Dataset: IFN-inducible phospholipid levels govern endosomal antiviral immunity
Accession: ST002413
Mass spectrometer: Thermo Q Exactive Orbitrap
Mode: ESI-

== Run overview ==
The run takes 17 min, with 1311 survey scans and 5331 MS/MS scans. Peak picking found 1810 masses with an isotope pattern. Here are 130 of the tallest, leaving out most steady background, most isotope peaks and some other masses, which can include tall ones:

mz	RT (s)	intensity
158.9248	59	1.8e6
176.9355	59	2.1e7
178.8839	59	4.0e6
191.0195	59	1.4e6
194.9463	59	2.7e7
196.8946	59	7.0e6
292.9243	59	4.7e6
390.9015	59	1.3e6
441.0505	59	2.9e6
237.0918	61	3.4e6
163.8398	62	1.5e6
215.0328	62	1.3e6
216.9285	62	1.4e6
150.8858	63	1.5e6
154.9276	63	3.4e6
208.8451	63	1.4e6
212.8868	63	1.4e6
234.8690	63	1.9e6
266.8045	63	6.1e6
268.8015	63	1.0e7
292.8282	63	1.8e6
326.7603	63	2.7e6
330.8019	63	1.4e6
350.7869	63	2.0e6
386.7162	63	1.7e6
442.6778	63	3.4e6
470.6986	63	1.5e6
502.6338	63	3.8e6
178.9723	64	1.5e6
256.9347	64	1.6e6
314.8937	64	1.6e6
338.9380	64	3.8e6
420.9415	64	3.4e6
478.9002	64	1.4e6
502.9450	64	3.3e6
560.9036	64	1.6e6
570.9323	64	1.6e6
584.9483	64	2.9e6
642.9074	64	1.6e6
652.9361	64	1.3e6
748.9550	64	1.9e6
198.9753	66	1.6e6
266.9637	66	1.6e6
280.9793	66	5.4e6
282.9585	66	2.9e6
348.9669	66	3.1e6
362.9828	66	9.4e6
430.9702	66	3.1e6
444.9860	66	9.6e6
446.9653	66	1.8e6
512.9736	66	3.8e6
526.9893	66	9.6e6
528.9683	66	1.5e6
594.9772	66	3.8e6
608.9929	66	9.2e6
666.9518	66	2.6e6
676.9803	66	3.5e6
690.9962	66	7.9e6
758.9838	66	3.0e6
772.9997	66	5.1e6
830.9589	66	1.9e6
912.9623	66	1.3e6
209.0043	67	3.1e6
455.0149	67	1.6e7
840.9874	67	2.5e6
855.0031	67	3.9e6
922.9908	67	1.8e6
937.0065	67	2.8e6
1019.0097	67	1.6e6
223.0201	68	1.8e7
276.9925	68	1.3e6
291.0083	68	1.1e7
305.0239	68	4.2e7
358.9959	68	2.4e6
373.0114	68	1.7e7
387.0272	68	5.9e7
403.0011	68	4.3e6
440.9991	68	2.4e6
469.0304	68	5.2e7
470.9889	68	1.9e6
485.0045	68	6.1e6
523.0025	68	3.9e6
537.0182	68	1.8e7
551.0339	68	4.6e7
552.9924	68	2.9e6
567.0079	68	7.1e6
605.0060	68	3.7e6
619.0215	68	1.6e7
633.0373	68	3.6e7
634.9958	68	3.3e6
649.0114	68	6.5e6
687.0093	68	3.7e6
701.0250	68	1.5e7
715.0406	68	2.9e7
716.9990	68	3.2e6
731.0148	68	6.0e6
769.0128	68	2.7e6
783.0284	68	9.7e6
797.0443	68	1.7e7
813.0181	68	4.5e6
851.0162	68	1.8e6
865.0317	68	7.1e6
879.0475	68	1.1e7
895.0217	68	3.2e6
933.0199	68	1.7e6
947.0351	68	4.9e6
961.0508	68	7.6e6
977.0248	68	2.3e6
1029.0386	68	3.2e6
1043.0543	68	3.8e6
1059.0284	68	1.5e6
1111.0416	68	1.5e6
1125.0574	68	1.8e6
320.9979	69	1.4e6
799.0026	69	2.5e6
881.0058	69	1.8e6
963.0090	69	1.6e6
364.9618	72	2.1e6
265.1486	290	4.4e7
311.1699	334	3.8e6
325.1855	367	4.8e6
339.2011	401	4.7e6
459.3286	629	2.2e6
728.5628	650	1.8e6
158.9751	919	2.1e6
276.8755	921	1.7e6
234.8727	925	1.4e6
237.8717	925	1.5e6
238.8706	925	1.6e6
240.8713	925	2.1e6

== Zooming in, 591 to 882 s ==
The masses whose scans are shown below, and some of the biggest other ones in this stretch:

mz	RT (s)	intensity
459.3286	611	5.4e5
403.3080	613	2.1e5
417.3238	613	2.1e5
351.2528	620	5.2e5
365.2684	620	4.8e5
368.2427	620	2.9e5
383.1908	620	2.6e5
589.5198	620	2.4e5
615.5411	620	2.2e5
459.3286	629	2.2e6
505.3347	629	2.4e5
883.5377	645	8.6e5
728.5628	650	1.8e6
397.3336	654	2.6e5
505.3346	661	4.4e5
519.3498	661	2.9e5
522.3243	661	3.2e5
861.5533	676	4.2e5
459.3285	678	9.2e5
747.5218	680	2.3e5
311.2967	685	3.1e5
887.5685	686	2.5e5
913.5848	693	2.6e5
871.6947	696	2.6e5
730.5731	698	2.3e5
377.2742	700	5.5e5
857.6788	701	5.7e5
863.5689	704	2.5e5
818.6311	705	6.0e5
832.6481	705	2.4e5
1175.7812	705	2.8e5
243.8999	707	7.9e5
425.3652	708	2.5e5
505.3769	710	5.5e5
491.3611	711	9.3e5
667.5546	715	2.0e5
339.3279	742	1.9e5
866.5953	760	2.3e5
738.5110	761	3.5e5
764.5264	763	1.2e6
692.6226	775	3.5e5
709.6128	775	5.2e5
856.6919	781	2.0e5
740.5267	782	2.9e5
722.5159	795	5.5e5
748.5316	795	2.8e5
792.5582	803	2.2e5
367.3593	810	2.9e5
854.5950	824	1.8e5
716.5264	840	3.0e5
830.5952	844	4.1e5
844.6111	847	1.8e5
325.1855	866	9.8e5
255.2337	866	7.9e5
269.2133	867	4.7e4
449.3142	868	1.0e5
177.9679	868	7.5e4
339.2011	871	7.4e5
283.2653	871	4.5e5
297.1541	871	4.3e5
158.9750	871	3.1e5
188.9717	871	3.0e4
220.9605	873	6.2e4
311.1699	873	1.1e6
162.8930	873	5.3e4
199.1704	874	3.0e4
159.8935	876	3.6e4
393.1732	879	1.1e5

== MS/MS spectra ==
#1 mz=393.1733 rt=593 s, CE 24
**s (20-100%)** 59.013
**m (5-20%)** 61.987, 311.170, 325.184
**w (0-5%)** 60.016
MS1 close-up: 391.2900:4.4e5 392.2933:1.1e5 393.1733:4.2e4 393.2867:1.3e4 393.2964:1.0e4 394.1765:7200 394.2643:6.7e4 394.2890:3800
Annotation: Best ion formula, uncertain: C19H30NaO5S-. This ion alone may not settle the call.

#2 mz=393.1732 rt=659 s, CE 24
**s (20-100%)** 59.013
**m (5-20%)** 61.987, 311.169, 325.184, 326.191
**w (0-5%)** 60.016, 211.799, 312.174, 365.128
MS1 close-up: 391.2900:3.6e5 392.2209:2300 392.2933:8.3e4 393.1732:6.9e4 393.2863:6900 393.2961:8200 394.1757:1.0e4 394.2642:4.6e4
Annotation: Best ion formula, uncertain: C19H30NaO5S-. This ion alone may not settle the call.

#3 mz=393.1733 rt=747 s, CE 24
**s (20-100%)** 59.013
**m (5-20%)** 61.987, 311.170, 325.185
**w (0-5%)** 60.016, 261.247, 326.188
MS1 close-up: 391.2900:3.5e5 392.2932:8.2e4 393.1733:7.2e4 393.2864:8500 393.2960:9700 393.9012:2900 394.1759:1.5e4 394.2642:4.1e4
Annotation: Best ion formula, uncertain: C19H30NaO5S-. This ion alone may not settle the call.

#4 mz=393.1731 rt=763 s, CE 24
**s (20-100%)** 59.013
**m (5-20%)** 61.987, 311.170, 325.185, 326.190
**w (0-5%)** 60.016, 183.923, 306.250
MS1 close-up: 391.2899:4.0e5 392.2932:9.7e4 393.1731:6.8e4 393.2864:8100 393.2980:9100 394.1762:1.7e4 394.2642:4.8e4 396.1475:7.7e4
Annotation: Best ion formula, uncertain: C19H30NaO5S-. This ion alone may not settle the call.

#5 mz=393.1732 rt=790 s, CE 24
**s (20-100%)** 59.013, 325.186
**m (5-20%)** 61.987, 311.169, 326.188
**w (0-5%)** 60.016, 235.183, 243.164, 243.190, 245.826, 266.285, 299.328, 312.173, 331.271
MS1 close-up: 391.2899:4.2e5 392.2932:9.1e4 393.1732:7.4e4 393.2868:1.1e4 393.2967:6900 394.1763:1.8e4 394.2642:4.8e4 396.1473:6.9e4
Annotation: Best ion formula, uncertain: C19H30NaO5S-. This ion alone may not settle the call.

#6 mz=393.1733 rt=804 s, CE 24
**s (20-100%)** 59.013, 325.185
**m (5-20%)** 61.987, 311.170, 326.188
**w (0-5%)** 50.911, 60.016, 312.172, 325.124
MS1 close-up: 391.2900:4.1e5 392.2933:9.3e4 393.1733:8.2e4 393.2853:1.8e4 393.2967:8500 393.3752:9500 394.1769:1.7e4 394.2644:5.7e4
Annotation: Best ion formula, uncertain: C19H30NaO5S-. This ion alone may not settle the call.

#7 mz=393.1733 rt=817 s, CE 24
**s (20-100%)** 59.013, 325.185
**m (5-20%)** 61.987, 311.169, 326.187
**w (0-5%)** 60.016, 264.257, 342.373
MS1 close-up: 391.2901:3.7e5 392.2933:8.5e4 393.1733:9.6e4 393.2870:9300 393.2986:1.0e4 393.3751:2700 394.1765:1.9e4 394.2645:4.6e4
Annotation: Best ion formula, uncertain: C19H30NaO5S-. This ion alone may not settle the call.

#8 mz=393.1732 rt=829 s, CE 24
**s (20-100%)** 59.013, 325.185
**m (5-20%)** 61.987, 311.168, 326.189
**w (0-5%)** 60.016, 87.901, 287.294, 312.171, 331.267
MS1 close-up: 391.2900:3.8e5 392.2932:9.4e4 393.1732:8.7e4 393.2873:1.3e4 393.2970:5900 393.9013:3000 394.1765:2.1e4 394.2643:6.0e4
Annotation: Best ion formula, uncertain: C19H30NaO5S-. This ion alone may not settle the call.

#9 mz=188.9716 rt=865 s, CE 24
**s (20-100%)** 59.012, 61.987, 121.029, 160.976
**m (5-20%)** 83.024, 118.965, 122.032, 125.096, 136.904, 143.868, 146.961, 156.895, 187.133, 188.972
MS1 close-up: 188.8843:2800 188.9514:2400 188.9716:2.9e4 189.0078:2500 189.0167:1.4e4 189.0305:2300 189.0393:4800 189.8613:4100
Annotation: Mass differences fit CO to 160.976. The spectrum may be mixed.

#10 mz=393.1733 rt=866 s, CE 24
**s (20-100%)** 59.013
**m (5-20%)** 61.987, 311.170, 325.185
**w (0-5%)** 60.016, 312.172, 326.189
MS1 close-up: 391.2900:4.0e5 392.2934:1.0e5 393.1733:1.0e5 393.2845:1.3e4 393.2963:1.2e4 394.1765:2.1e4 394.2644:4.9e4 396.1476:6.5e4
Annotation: Best ion formula, uncertain: C19H30NaO5S-. This ion alone may not settle the call.

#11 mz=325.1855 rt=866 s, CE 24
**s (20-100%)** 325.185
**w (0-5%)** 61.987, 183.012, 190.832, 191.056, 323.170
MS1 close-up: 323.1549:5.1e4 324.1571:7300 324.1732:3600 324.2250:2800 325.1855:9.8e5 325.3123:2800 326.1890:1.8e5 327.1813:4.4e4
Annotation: Best ion formula, uncertain: C18H29O3S-. This scan alone may not settle the call.

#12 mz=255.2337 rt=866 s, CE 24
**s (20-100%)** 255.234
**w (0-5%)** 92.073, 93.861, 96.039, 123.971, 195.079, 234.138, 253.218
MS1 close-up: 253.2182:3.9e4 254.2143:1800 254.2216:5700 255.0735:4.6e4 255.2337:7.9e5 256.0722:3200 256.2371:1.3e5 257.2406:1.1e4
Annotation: Best ion formula, uncertain: C16H31O2-. Possibly formed in the source.

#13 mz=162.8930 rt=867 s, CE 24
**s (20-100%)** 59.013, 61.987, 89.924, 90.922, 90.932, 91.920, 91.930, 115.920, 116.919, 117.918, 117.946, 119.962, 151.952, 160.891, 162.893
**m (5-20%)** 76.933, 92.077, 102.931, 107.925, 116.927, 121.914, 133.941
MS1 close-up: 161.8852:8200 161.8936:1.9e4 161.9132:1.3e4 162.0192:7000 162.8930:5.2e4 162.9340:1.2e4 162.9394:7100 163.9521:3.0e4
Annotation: Reads as inorganic or metal-containing ion.

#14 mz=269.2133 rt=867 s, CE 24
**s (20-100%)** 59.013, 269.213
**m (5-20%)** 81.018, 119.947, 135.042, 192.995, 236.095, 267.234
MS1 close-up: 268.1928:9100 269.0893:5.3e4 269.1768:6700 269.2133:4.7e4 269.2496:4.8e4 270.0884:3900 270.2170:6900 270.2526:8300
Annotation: Best ion formula, uncertain: C16H29O3-. The spectrum may be mixed.

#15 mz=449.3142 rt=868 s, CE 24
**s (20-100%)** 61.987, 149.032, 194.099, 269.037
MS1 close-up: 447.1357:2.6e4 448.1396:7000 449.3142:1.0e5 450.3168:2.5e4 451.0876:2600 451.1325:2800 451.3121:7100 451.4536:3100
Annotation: The ion is C23H45O8-. Possibly formed in the source. Much of the strong signal is not assigned to this ion.

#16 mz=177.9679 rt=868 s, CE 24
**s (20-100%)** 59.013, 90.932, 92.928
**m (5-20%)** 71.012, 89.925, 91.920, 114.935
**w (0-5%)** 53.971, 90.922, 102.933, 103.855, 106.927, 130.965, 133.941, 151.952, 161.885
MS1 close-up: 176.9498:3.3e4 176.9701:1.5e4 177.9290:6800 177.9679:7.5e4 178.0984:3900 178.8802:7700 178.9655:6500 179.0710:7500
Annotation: Reads as inorganic or metal-containing ion.

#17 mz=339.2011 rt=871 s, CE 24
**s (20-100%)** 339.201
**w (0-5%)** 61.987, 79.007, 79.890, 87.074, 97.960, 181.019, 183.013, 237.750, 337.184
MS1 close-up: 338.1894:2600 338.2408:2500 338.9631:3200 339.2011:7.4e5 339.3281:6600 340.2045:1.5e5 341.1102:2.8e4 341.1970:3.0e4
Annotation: Best ion formula, uncertain: C19H31O3S-. This scan alone may not settle the call.

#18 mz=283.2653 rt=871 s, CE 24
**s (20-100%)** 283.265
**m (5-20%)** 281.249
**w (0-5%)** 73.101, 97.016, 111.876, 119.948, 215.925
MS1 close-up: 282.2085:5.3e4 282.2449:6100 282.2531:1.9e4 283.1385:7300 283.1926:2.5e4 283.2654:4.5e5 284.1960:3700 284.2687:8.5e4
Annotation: The ion is C18H35O2-. Possibly formed in the source.

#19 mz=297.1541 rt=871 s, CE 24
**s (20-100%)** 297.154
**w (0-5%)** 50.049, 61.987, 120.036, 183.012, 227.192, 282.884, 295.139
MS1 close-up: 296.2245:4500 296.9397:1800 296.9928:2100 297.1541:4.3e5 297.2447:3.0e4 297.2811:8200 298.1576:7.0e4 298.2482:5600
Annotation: The ion is C16H25O3S-. This scan alone may not settle the call.

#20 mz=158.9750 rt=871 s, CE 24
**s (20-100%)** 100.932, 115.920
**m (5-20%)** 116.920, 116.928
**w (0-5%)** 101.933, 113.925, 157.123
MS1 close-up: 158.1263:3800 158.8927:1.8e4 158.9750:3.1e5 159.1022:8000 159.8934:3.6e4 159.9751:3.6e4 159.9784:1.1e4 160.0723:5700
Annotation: Reads as inorganic or metal-containing ion.

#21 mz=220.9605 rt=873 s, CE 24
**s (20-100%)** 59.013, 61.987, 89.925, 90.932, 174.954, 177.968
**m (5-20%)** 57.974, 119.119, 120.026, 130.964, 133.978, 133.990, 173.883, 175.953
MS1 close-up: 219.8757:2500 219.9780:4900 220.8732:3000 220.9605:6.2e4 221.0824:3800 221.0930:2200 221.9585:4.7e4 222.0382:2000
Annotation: Reads as inorganic or metal-containing ion.

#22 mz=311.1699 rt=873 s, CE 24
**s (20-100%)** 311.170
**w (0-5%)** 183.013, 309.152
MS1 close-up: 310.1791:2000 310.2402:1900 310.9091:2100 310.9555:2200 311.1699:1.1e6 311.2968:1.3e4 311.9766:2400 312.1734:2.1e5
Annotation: Best ion formula, uncertain: C17H27O3S-. This scan alone may not settle the call.
Assigned peaks:
- 311.170 C17H27O3S- (precursor)
- 183.013 C8H7O3S-

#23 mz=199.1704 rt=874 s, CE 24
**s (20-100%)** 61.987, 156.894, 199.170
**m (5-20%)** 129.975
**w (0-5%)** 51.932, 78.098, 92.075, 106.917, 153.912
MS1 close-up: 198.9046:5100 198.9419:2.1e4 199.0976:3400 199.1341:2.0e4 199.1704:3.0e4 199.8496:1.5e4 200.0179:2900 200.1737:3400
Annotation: Reads as inorganic or metal-containing ion. The spectrum may be mixed.

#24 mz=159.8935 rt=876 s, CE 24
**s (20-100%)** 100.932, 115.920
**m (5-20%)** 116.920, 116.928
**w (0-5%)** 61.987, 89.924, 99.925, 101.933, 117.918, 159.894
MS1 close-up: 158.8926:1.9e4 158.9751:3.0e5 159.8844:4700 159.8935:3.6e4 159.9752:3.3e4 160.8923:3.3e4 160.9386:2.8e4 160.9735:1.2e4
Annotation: Reads as inorganic or metal-containing ion. The spectrum may be mixed.

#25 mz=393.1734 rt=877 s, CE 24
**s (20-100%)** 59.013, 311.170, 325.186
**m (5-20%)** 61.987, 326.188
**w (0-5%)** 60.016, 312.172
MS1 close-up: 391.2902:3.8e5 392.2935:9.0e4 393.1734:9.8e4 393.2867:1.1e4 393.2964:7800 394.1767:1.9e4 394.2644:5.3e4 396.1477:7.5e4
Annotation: Best ion formula, uncertain: C19H30NaO5S-. This ion alone may not settle the call.

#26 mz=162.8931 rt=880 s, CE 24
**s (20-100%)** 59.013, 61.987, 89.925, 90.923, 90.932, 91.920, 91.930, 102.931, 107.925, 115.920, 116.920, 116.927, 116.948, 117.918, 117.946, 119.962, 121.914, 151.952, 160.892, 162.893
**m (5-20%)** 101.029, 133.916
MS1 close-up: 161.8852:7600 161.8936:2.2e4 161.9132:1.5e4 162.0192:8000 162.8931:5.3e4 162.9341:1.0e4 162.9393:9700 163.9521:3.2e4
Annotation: Reads as inorganic or metal-containing ion.

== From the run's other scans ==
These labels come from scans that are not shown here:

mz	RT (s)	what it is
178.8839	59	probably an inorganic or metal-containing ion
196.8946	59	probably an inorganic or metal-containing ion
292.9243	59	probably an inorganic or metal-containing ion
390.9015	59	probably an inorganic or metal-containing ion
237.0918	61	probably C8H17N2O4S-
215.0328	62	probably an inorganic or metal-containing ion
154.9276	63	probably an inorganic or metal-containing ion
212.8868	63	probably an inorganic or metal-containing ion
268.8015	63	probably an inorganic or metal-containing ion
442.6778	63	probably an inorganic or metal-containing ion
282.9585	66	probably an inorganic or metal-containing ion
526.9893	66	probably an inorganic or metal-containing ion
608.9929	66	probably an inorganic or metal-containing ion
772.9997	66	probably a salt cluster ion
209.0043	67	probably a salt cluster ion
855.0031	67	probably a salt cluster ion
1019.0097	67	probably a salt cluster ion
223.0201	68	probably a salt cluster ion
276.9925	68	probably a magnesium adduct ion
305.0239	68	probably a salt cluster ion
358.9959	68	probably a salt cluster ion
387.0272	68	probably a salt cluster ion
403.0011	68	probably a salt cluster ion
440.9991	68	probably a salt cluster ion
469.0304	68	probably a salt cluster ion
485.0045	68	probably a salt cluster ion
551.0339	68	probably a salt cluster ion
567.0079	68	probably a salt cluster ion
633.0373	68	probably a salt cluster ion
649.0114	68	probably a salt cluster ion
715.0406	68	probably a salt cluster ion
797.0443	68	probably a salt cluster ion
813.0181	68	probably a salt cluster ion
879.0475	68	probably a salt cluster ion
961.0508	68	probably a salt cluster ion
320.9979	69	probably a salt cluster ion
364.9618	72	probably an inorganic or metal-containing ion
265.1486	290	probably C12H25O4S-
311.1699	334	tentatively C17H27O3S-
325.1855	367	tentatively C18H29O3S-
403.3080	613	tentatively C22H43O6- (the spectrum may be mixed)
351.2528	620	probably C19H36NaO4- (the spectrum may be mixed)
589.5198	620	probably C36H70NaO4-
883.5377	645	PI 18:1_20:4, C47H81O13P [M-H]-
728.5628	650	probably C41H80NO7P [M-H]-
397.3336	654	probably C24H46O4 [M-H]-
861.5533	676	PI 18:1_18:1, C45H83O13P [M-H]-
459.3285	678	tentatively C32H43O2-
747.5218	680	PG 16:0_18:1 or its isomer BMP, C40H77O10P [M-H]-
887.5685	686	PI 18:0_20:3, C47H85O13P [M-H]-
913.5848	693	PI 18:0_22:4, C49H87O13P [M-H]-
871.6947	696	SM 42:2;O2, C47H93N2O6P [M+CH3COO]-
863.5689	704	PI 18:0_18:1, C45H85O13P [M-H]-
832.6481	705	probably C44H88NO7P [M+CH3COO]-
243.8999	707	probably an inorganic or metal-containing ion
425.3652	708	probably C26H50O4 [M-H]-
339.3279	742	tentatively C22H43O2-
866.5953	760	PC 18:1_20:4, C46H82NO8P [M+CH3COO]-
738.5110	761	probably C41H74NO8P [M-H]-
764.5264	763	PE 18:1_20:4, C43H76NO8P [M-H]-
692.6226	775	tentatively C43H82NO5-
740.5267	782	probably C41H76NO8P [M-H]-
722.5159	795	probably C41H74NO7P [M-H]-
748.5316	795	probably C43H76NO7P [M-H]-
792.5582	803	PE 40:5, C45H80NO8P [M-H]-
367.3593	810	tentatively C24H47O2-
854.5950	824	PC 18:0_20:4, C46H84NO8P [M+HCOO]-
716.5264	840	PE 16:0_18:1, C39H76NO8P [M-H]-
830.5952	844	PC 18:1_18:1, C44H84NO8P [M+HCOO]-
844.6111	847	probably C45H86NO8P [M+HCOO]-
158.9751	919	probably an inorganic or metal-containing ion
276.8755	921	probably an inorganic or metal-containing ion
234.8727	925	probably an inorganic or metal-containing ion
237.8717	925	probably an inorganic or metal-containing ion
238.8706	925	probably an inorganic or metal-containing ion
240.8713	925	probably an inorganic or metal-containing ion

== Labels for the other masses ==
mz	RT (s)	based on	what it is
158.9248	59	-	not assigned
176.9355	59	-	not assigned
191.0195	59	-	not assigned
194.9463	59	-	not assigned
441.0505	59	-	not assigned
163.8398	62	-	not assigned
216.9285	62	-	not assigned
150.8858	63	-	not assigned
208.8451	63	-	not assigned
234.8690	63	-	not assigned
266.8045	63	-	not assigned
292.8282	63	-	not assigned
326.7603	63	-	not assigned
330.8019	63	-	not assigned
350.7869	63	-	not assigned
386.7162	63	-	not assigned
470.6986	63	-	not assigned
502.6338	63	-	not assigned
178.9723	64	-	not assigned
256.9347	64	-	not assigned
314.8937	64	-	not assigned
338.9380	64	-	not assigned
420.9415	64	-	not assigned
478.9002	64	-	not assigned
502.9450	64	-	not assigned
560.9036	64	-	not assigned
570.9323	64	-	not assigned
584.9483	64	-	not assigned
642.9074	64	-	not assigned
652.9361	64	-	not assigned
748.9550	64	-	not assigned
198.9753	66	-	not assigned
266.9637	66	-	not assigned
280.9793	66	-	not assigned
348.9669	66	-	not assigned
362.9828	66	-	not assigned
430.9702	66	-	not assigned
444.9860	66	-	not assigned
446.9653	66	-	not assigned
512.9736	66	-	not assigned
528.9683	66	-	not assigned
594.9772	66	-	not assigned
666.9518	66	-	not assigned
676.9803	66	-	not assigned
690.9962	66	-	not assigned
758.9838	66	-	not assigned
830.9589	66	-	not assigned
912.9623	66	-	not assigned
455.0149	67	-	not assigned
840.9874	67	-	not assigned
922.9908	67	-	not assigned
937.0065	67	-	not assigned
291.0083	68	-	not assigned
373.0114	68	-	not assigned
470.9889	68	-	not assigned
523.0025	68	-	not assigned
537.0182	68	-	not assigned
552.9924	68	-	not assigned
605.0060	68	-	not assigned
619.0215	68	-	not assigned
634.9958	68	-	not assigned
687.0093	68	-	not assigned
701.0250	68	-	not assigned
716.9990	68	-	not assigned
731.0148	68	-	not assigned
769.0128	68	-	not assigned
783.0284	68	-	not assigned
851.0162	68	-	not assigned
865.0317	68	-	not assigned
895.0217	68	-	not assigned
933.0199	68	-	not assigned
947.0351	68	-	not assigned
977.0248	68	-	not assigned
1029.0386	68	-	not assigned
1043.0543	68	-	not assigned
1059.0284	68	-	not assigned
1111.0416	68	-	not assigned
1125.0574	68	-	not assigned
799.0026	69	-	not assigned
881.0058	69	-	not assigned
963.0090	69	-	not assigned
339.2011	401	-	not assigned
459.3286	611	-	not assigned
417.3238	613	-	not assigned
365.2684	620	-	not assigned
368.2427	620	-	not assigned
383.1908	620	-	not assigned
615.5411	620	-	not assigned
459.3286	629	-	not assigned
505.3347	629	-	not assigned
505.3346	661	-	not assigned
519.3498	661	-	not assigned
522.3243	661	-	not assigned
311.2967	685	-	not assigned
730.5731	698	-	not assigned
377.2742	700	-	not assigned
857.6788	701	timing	probably [M+HCOO]- of the molecule that gives 871.6947 (SM 42:2;O2)
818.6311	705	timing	probably [M+HCOO]- of the molecule that gives 832.6481 (C44H88NO7P)
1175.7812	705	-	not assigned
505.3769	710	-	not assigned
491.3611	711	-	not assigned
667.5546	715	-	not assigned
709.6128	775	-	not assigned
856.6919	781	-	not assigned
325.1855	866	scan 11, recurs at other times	tentatively C18H29O3S- (perhaps background, or a peak's tail)
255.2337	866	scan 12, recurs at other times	tentatively C16H31O2- (perhaps background, or a peak's tail)
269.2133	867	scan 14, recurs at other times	tentatively C16H29O3- (the spectrum may be mixed) (perhaps background, or a peak's tail)
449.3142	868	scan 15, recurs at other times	probably C23H45O8- (the spectrum may be mixed) (perhaps background, or a peak's tail)
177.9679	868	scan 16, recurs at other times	probably an inorganic or metal-containing ion (perhaps background, or a peak's tail)
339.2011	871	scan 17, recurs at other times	tentatively C19H31O3S- (perhaps background, or a peak's tail)
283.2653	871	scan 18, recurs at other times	probably C18H35O2- (perhaps background, or a peak's tail)
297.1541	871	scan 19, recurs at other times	probably C16H25O3S- (perhaps background, or a peak's tail)
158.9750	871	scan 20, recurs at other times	probably an inorganic or metal-containing ion (perhaps background, or a peak's tail)
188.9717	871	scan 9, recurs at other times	not assigned (perhaps background, or a peak's tail)
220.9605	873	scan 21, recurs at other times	probably an inorganic or metal-containing ion (perhaps background, or a peak's tail)
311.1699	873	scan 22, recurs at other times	tentatively C17H27O3S- (perhaps background, or a peak's tail)
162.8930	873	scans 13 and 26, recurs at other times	probably an inorganic or metal-containing ion (perhaps background, or a peak's tail)
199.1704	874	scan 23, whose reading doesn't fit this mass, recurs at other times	not assigned (perhaps background, or a peak's tail)
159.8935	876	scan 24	probably an inorganic or metal-containing ion
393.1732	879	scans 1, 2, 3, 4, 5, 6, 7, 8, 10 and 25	tentatively C19H30NaO5S-

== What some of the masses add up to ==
- At 696 s, 2 masses probably come from one molecule, SM 42:2;O2 (C47H93N2O6P): 871.6947 [M+CH3COO]- and 857.6788 [M+HCOO]-.
- At 705 s, 2 masses probably come from one molecule, C44H88NO7P: 832.6481 [M+CH3COO]- and 818.6311 [M+HCOO]-.